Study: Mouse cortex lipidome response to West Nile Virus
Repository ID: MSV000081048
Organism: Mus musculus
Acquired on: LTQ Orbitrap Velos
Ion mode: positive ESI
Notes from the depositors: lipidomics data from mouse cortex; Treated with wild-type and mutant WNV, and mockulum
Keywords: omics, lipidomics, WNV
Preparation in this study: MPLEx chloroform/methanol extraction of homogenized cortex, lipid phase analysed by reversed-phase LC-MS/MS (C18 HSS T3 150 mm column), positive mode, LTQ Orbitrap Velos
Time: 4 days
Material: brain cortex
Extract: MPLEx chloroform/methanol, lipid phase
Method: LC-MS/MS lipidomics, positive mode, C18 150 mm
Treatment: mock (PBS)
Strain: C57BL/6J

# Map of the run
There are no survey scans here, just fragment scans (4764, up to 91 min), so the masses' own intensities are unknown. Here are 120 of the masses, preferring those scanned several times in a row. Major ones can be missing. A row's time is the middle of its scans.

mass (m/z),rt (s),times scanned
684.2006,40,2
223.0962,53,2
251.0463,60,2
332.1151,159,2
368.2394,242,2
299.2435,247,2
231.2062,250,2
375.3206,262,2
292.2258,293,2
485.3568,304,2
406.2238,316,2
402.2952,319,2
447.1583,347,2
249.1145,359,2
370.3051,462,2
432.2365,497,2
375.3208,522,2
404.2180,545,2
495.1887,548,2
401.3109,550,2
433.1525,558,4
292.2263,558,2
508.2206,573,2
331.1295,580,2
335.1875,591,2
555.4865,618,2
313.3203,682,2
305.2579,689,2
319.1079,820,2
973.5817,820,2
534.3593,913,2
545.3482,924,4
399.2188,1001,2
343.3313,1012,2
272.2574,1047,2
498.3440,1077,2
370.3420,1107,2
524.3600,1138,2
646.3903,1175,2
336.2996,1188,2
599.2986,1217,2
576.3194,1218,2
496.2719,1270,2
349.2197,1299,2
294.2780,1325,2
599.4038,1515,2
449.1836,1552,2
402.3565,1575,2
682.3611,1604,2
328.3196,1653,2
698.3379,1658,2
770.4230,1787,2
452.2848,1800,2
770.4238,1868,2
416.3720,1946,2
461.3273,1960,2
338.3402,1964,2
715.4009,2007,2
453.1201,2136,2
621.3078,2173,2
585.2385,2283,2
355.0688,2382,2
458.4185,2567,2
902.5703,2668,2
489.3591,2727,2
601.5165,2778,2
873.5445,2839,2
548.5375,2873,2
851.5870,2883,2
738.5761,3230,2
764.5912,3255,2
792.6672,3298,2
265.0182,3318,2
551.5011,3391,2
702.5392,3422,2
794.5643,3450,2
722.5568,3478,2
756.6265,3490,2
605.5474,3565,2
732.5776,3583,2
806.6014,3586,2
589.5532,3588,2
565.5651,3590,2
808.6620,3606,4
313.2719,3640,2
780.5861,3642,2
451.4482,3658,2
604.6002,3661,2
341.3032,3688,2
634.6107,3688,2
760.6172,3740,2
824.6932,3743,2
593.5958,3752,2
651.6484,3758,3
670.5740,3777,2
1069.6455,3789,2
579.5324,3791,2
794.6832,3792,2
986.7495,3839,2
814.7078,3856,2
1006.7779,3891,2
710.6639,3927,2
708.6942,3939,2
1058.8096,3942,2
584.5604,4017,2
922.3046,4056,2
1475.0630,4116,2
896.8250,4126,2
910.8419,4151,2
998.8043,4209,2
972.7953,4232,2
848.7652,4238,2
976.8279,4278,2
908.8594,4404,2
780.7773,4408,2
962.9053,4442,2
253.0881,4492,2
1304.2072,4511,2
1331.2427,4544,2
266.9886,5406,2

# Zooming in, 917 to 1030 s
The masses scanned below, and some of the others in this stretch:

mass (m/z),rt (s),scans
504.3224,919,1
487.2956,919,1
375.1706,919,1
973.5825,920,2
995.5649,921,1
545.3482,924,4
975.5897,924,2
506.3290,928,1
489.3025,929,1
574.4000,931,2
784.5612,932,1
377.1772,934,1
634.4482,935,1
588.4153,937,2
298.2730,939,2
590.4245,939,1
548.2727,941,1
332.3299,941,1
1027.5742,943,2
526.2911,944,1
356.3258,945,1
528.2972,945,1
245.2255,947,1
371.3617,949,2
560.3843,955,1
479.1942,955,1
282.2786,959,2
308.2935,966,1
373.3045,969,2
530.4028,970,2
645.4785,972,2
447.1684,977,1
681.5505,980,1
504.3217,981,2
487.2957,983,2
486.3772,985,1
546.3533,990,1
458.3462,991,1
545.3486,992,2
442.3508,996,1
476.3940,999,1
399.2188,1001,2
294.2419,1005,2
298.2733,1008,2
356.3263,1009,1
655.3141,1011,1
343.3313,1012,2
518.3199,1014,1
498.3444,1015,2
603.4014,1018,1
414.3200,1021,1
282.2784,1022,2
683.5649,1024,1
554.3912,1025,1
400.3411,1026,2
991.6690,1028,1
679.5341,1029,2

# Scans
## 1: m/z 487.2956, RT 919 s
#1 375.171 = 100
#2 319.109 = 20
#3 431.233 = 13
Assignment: Neutral losses: C4H8 to 431.233. Tentatively CC(C)(C)c1cc2c(c(C(C)(C)C)c1)OP(=O)(O)Oc1c(cc(C(C)(C)C)cc1C(C)(C)C)C2 (C29H43O4P, [M+H]+). Estimated probability 0.54. Likely class: Organic phosphoric acids and derivatives.
Structure candidates for C29H43O4P [M+H]+, most likely first:
CC(C)(C)c1cc2c(c(C(C)(C)C)c1)OP(=O)(O)Oc1c(cc(C(C)(C)C)cc1C(C)(C)C)C2, p=0.54
CC(C)(C)c1ccc2c(C(C)(C)C)c1Cc1c(C(C)(C)C)ccc(c1C(C)(C)C)OP(=O)(O)O2, p=0.04
COP1(=O)Oc2c(cc(C(C)(C)C)cc2C(C)(C)C)-c2cc(C(C)(C)C)cc(C(C)(C)C)c2O1, p=0.04
CC(C)(C)c1cc2c(c(C(C)(C)C)c1)Cc1c(cc(C(C)(C)C)cc1C(C)(C)C)OP(=O)(O)O2, p=0.04
none of these, p=0.34

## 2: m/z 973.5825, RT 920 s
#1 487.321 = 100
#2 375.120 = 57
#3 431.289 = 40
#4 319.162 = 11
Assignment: Appears at about the same time as scan 1, and together they fit one molecule, C29H43O4P, as [M+H]+ there and [2M+H]+ here. The ion is then C58H87O8P2+.

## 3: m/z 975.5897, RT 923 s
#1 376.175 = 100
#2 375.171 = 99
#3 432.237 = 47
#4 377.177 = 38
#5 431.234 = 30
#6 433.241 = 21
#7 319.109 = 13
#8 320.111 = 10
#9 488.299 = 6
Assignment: Ion formula probably C58H87O8P2+. What was isolated is the M+2 isotope of that ion. Estimated probability 0.79.

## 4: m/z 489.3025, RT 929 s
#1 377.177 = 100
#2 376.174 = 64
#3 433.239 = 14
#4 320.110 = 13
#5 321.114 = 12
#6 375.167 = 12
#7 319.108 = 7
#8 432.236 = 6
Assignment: Ion formula probably C29H44O4P+. What was isolated is the M+2 isotope of that ion.

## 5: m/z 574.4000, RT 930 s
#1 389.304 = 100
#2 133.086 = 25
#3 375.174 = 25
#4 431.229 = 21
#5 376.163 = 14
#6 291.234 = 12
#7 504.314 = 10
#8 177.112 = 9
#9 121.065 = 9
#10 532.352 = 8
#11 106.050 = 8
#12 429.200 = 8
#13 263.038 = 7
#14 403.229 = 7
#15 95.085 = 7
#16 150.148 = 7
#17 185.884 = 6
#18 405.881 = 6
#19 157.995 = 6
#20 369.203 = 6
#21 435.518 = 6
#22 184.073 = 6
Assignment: Fragments with one fitting formula: 133.086 C6H13O3+, 121.065 C8H9O+, 106.050 C3H8NO3+, 95.085 C7H11+. Often a marker: 133.086 (polyethylene glycol unit); isomers are possible.

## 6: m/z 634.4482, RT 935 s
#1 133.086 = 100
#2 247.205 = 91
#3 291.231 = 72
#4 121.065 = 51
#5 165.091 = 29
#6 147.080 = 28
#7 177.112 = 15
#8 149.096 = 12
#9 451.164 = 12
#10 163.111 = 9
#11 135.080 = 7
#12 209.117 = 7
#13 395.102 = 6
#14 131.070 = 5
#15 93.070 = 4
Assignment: Tentatively Nonoxynol-9, CCCCCCCCCc1ccc(OCCOCCOCCOCCOCCOCCOCCOCCOCCO)cc1 (C33H60O10, [M+NH4]+). Estimated probability 0.51.
Structure candidates for C33H60O10 [M+NH4]+, most likely first:
Nonoxynol-9, CCCCCCCCCc1ccc(OCCOCCOCCOCCOCCOCCOCCOCCOCCO)cc1, p=0.51
CCC(C)CCC(CC)c1ccc(OCCOCCOCCOCCOCCOCCOCCOCCOCCO)cc1, p=0.07
CCC(C)CC(C)(CC)c1ccc(OCCOCCOCCOCCOCCOCCOCCOCCOCCO)cc1, p=0.06
CCCCCCC(C)(C)c1ccc(OCCOCCOCCOCCOCCOCCOCCOCCOCCO)cc1, p=0.05
none of these, p=0.31

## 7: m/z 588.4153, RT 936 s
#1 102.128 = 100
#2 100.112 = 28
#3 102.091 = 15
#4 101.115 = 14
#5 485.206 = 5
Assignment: Fragments with one fitting formula: 102.128 C6H16N+, 102.091 C5H12NO+, 100.112 C6H14N+.

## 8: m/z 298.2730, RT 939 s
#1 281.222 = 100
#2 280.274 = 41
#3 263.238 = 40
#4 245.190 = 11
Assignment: Neutral losses: H2O + NH3 to 263.238. The ion is C18H36NO2+. This scan alone may not settle the call. Much of the strong signal is not assigned to this ion.

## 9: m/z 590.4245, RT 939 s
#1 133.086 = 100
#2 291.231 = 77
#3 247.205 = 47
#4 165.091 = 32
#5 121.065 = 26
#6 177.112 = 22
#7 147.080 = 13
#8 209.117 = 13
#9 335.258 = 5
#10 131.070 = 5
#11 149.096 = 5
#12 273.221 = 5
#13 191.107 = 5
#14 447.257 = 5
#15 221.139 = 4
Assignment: Tentatively CCCCCCCCCc1ccc(OCCOCCOCCOCCOCCOCCOCCOCCO)cc1 or a related isomer (C31H56O9, [M+NH4]+). Estimated probability 0.52.
Structure candidates for C31H56O9 [M+NH4]+, most likely first:
CCCCCCCCCc1ccc(OCCOCCOCCOCCOCCOCCOCCOCCO)cc1, p=0.32
CCCCCCC(C)(C)c1ccc(OCCOCCOCCOCCOCCOCCOCCOCCO)cc1, p=0.06
CCC(C)CCC(CC)c1ccc(OCCOCCOCCOCCOCCOCCOCCOCCO)cc1, p=0.04
CCCCC(CCCC)c1ccc(OCCOCCOCCOCCOCCOCCOCCOCCO)cc1, p=0.04
CCCCCC(C)(CC)c1ccc(OCCOCCOCCOCCOCCOCCOCCOCCO)cc1, p=0.03
none of these, p=0.51

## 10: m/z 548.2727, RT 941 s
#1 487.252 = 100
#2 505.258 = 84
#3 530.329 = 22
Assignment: The ion is C27H44NNaO7P+. This scan alone may not settle the call.

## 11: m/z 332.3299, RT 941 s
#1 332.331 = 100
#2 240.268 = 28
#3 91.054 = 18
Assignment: Tentatively Benzyl-dimethyl-tetradecylammonium, CCCCCCCCCCCCCC[N+](C)(C)Cc1ccccc1 or a related isomer (C23H42N, [M]+). Estimated probability 0.65. Likely class: Benzene and substituted derivatives.

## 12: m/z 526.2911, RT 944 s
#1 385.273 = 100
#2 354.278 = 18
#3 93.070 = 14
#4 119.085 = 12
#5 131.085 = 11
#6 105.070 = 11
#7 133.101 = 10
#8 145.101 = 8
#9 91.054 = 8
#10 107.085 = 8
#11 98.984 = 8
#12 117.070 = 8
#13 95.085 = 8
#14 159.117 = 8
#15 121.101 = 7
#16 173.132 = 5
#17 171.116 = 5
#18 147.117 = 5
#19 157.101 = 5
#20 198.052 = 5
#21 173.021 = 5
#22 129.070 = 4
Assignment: [M+H]+ of LPE 22:6, C27H44NO7P (rule-based lipid annotation). Double-bond position and branching are not determined.

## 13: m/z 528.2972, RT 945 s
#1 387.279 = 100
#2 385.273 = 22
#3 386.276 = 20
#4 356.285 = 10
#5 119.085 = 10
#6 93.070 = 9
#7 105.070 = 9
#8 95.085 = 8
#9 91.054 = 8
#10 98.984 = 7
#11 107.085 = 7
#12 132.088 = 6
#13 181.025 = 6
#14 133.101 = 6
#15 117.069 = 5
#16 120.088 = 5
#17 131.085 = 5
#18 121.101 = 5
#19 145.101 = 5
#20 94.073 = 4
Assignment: Neutral losses: C2H8NO4P to 387.279. Ion formula probably C27H45NO7P+. What was isolated is the M+2 isotope of that ion. Estimated probability 0.65.

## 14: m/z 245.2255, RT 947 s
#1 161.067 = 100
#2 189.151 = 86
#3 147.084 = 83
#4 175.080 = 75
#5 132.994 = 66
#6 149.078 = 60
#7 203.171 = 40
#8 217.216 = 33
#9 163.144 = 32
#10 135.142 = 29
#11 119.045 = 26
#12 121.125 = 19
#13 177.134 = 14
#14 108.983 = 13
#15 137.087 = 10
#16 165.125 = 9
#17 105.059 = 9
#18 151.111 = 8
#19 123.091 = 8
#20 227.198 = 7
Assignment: The ion is C18H29+. This scan alone may not settle the call. Much of the strong signal is not assigned to this ion.

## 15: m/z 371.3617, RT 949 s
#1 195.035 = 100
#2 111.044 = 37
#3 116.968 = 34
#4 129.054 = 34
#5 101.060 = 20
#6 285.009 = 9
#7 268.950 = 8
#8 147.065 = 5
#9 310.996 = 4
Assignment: Fragments with one fitting formula: 111.044 C6H7O2+, 101.060 C5H9O2+.

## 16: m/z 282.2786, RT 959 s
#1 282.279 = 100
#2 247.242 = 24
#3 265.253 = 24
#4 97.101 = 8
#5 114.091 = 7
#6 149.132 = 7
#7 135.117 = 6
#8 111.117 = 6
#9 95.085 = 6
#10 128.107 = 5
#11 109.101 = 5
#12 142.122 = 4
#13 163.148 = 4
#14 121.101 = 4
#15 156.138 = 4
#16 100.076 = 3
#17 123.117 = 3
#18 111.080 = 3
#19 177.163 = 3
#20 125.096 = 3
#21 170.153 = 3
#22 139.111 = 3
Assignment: Neutral losses: NH3 to 265.253, H2O + NH3 to 247.242. A weak lead: FA 18:1 amide, C18H35NO, [M+H]+. Estimated probability 0.53.

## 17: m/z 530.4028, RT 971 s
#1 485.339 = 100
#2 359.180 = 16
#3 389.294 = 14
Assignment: Ion formula probably C29H56NO7+. This scan alone may not settle the call.

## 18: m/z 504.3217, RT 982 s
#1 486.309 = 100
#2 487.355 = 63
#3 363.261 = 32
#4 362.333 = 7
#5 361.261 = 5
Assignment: Ion formula probably C29H47NO4P+. This scan alone may not settle the call.

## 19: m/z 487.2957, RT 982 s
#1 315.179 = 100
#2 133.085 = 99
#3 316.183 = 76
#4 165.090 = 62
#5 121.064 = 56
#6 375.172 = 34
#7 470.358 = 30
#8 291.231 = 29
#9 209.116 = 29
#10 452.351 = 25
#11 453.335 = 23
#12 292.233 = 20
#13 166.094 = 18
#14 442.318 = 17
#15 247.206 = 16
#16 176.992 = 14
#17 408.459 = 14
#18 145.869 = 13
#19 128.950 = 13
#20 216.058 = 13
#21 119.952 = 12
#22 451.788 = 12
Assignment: Ion formula probably C29H44O4P+. This scan alone may not settle the call.

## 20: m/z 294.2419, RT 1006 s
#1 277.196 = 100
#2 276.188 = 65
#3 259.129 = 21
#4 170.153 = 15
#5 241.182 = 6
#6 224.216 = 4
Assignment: The ion is C18H32NO2+. This scan alone may not settle the call. Much of the strong signal is not assigned to this ion.

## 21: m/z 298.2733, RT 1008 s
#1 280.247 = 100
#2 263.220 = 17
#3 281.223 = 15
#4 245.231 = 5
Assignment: Ion formula probably C18H36NO2+. This scan alone may not settle the call. Much of the strong signal is not assigned to this ion.

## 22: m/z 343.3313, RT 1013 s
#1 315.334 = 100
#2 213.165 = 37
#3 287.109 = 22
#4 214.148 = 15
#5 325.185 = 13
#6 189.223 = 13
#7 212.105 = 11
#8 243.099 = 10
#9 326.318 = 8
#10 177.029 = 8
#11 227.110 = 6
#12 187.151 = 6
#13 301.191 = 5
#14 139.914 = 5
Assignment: Ion formula probably C20H43N2O2+. This scan alone may not settle the call.

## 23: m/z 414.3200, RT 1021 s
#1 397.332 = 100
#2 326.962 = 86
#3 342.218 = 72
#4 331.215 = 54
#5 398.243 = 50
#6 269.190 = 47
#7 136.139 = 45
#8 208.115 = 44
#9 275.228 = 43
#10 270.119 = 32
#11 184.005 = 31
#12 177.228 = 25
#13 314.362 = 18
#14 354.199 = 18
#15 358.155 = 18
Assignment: The ion is C23H44NO5+. This scan alone may not settle the call.

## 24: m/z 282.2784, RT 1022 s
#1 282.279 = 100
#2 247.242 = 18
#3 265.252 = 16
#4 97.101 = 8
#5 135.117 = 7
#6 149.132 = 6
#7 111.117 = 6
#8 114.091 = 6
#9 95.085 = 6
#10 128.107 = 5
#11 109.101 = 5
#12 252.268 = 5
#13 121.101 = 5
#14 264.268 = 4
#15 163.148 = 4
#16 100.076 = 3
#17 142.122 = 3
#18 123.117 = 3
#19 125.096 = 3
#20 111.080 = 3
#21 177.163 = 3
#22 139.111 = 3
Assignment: Neutral losses: NH3 to 265.252, H2O to 264.268, CH2O to 252.268, H2O + NH3 to 247.242. A weak lead: FA 18:1 amide, C18H35NO, [M+H]+. Estimated probability 0.53.

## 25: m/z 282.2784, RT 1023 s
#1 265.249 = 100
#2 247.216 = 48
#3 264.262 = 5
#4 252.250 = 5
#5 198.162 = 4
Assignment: Ion formula probably C18H36NO+.

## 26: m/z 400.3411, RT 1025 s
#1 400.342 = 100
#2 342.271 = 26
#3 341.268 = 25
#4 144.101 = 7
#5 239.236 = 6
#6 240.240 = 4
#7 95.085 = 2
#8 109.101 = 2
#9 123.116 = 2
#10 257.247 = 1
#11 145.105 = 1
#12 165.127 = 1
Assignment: Neutral losses: C3H9N to 341.268. The ion is C23H46NO4+. Estimated probability 1.00. Likely class: Fatty Acyls.

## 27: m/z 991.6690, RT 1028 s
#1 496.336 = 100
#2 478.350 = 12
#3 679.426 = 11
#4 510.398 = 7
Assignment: A weak lead: LPC 16:0 or its isomer PC O-16:0, C24H50NO7P, [2M+H]+. Another ion of the same compound would help confirm this. Estimated probability 0.50.

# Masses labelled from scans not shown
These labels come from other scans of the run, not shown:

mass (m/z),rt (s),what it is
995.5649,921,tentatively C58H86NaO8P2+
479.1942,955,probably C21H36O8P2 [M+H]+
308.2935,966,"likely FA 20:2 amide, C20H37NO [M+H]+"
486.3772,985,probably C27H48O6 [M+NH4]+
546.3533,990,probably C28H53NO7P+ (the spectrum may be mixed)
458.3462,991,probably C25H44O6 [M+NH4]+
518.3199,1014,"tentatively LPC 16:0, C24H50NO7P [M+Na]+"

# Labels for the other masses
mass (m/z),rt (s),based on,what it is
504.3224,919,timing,"probably [M+NH4]+ of the molecule that gives 487.2956 (C29H43O4P), usually a lab contaminant"
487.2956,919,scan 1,"tentatively CC(C)(C)c1cc2c(c(C(C)(C)C)c1)OP(=O)(O)Oc1c(cc(C(C)(C)C)cc1C(C)(C)C)C2, C29H43O4P [M+H]+, usually a lab contaminant"
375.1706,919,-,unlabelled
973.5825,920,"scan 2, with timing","probably [2M+H]+ of the molecule that gives 487.2956 (C29H43O4P), usually a lab contaminant"
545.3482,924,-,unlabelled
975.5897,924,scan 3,perhaps an isotope peak of C58H87O8P2+
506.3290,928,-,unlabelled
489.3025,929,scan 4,perhaps an isotope peak of C29H44O4P+
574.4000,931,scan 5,unlabelled
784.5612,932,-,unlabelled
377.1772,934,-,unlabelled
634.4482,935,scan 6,"tentatively Nonoxynol-9, C33H60O10 [M+NH4]+, usually a lab contaminant"
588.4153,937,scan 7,unlabelled
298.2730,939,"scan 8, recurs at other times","probably C18H36NO2+ (the spectrum may be mixed) (perhaps background, or a peak's tail)"
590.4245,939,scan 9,"tentatively CCCCCCCCCc1ccc(OCCOCCOCCOCCOCCOCCOCCOCCO)cc1 or an isomer, C31H56O9 [M+NH4]+, usually a lab contaminant"
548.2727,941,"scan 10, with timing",probably [M+Na]+ of the molecule that gives 526.2911 (LPE 22:6)
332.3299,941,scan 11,"tentatively Benzyl-dimethyl-tetradecylammonium or an isomer, C23H42N [M]+, usually a lab contaminant"
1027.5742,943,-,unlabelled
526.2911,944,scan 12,"LPE 22:6, C27H44NO7P [M+H]+"
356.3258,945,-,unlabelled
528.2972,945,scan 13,perhaps an isotope peak of C27H45NO7P+
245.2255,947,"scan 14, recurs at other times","probably C18H29+ (the spectrum may be mixed) (perhaps background, or a peak's tail)"
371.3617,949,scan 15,unlabelled
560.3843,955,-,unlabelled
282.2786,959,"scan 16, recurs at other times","tentatively FA 18:1 amide, C18H35NO [M+H]+, usually a lab contaminant (perhaps background, or a peak's tail)"
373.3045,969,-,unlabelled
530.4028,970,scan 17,tentatively C29H56NO7+
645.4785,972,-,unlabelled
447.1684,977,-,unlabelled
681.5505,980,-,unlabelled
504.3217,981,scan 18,tentatively C29H47NO4P+
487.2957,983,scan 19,tentatively C29H44O4P+
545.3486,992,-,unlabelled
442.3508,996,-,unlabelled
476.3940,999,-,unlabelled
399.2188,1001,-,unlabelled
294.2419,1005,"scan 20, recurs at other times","probably C18H32NO2+ (the spectrum may be mixed) (perhaps background, or a peak's tail)"
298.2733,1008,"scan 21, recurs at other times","tentatively C18H36NO2+ (the spectrum may be mixed) (perhaps background, or a peak's tail)"
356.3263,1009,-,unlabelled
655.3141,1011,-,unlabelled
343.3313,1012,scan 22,tentatively C20H43N2O2+
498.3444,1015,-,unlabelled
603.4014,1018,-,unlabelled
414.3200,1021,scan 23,probably C23H44NO5+
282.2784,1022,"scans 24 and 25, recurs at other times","tentatively FA 18:1 amide, C18H35NO [M+H]+, usually a lab contaminant (perhaps background, or a peak's tail)"
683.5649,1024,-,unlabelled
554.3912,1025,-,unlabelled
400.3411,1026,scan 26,C23H46NO4+
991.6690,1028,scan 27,"tentatively LPC 16:0 or its isomer PC O-16:0, C24H50NO7P [2M+H]+, often an added standard"
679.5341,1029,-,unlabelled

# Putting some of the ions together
- At 919 s, 3 masses probably come from one molecule, tentatively CC(C)(C)c1cc2c(c(C(C)(C)C)c1)OP(=O)(O)Oc1c(cc(C(C)(C)C)cc1C(C)(C)C)C2 (C29H43O4P), usually a lab contaminant: 487.2956 [M+H]+, 504.3224 [M+NH4]+ and 973.5825 [2M+H]+.
- At 944 s, 2 masses probably come from one molecule, LPE 22:6 (C27H44NO7P): 526.2911 [M+H]+ and 548.2727 [M+Na]+.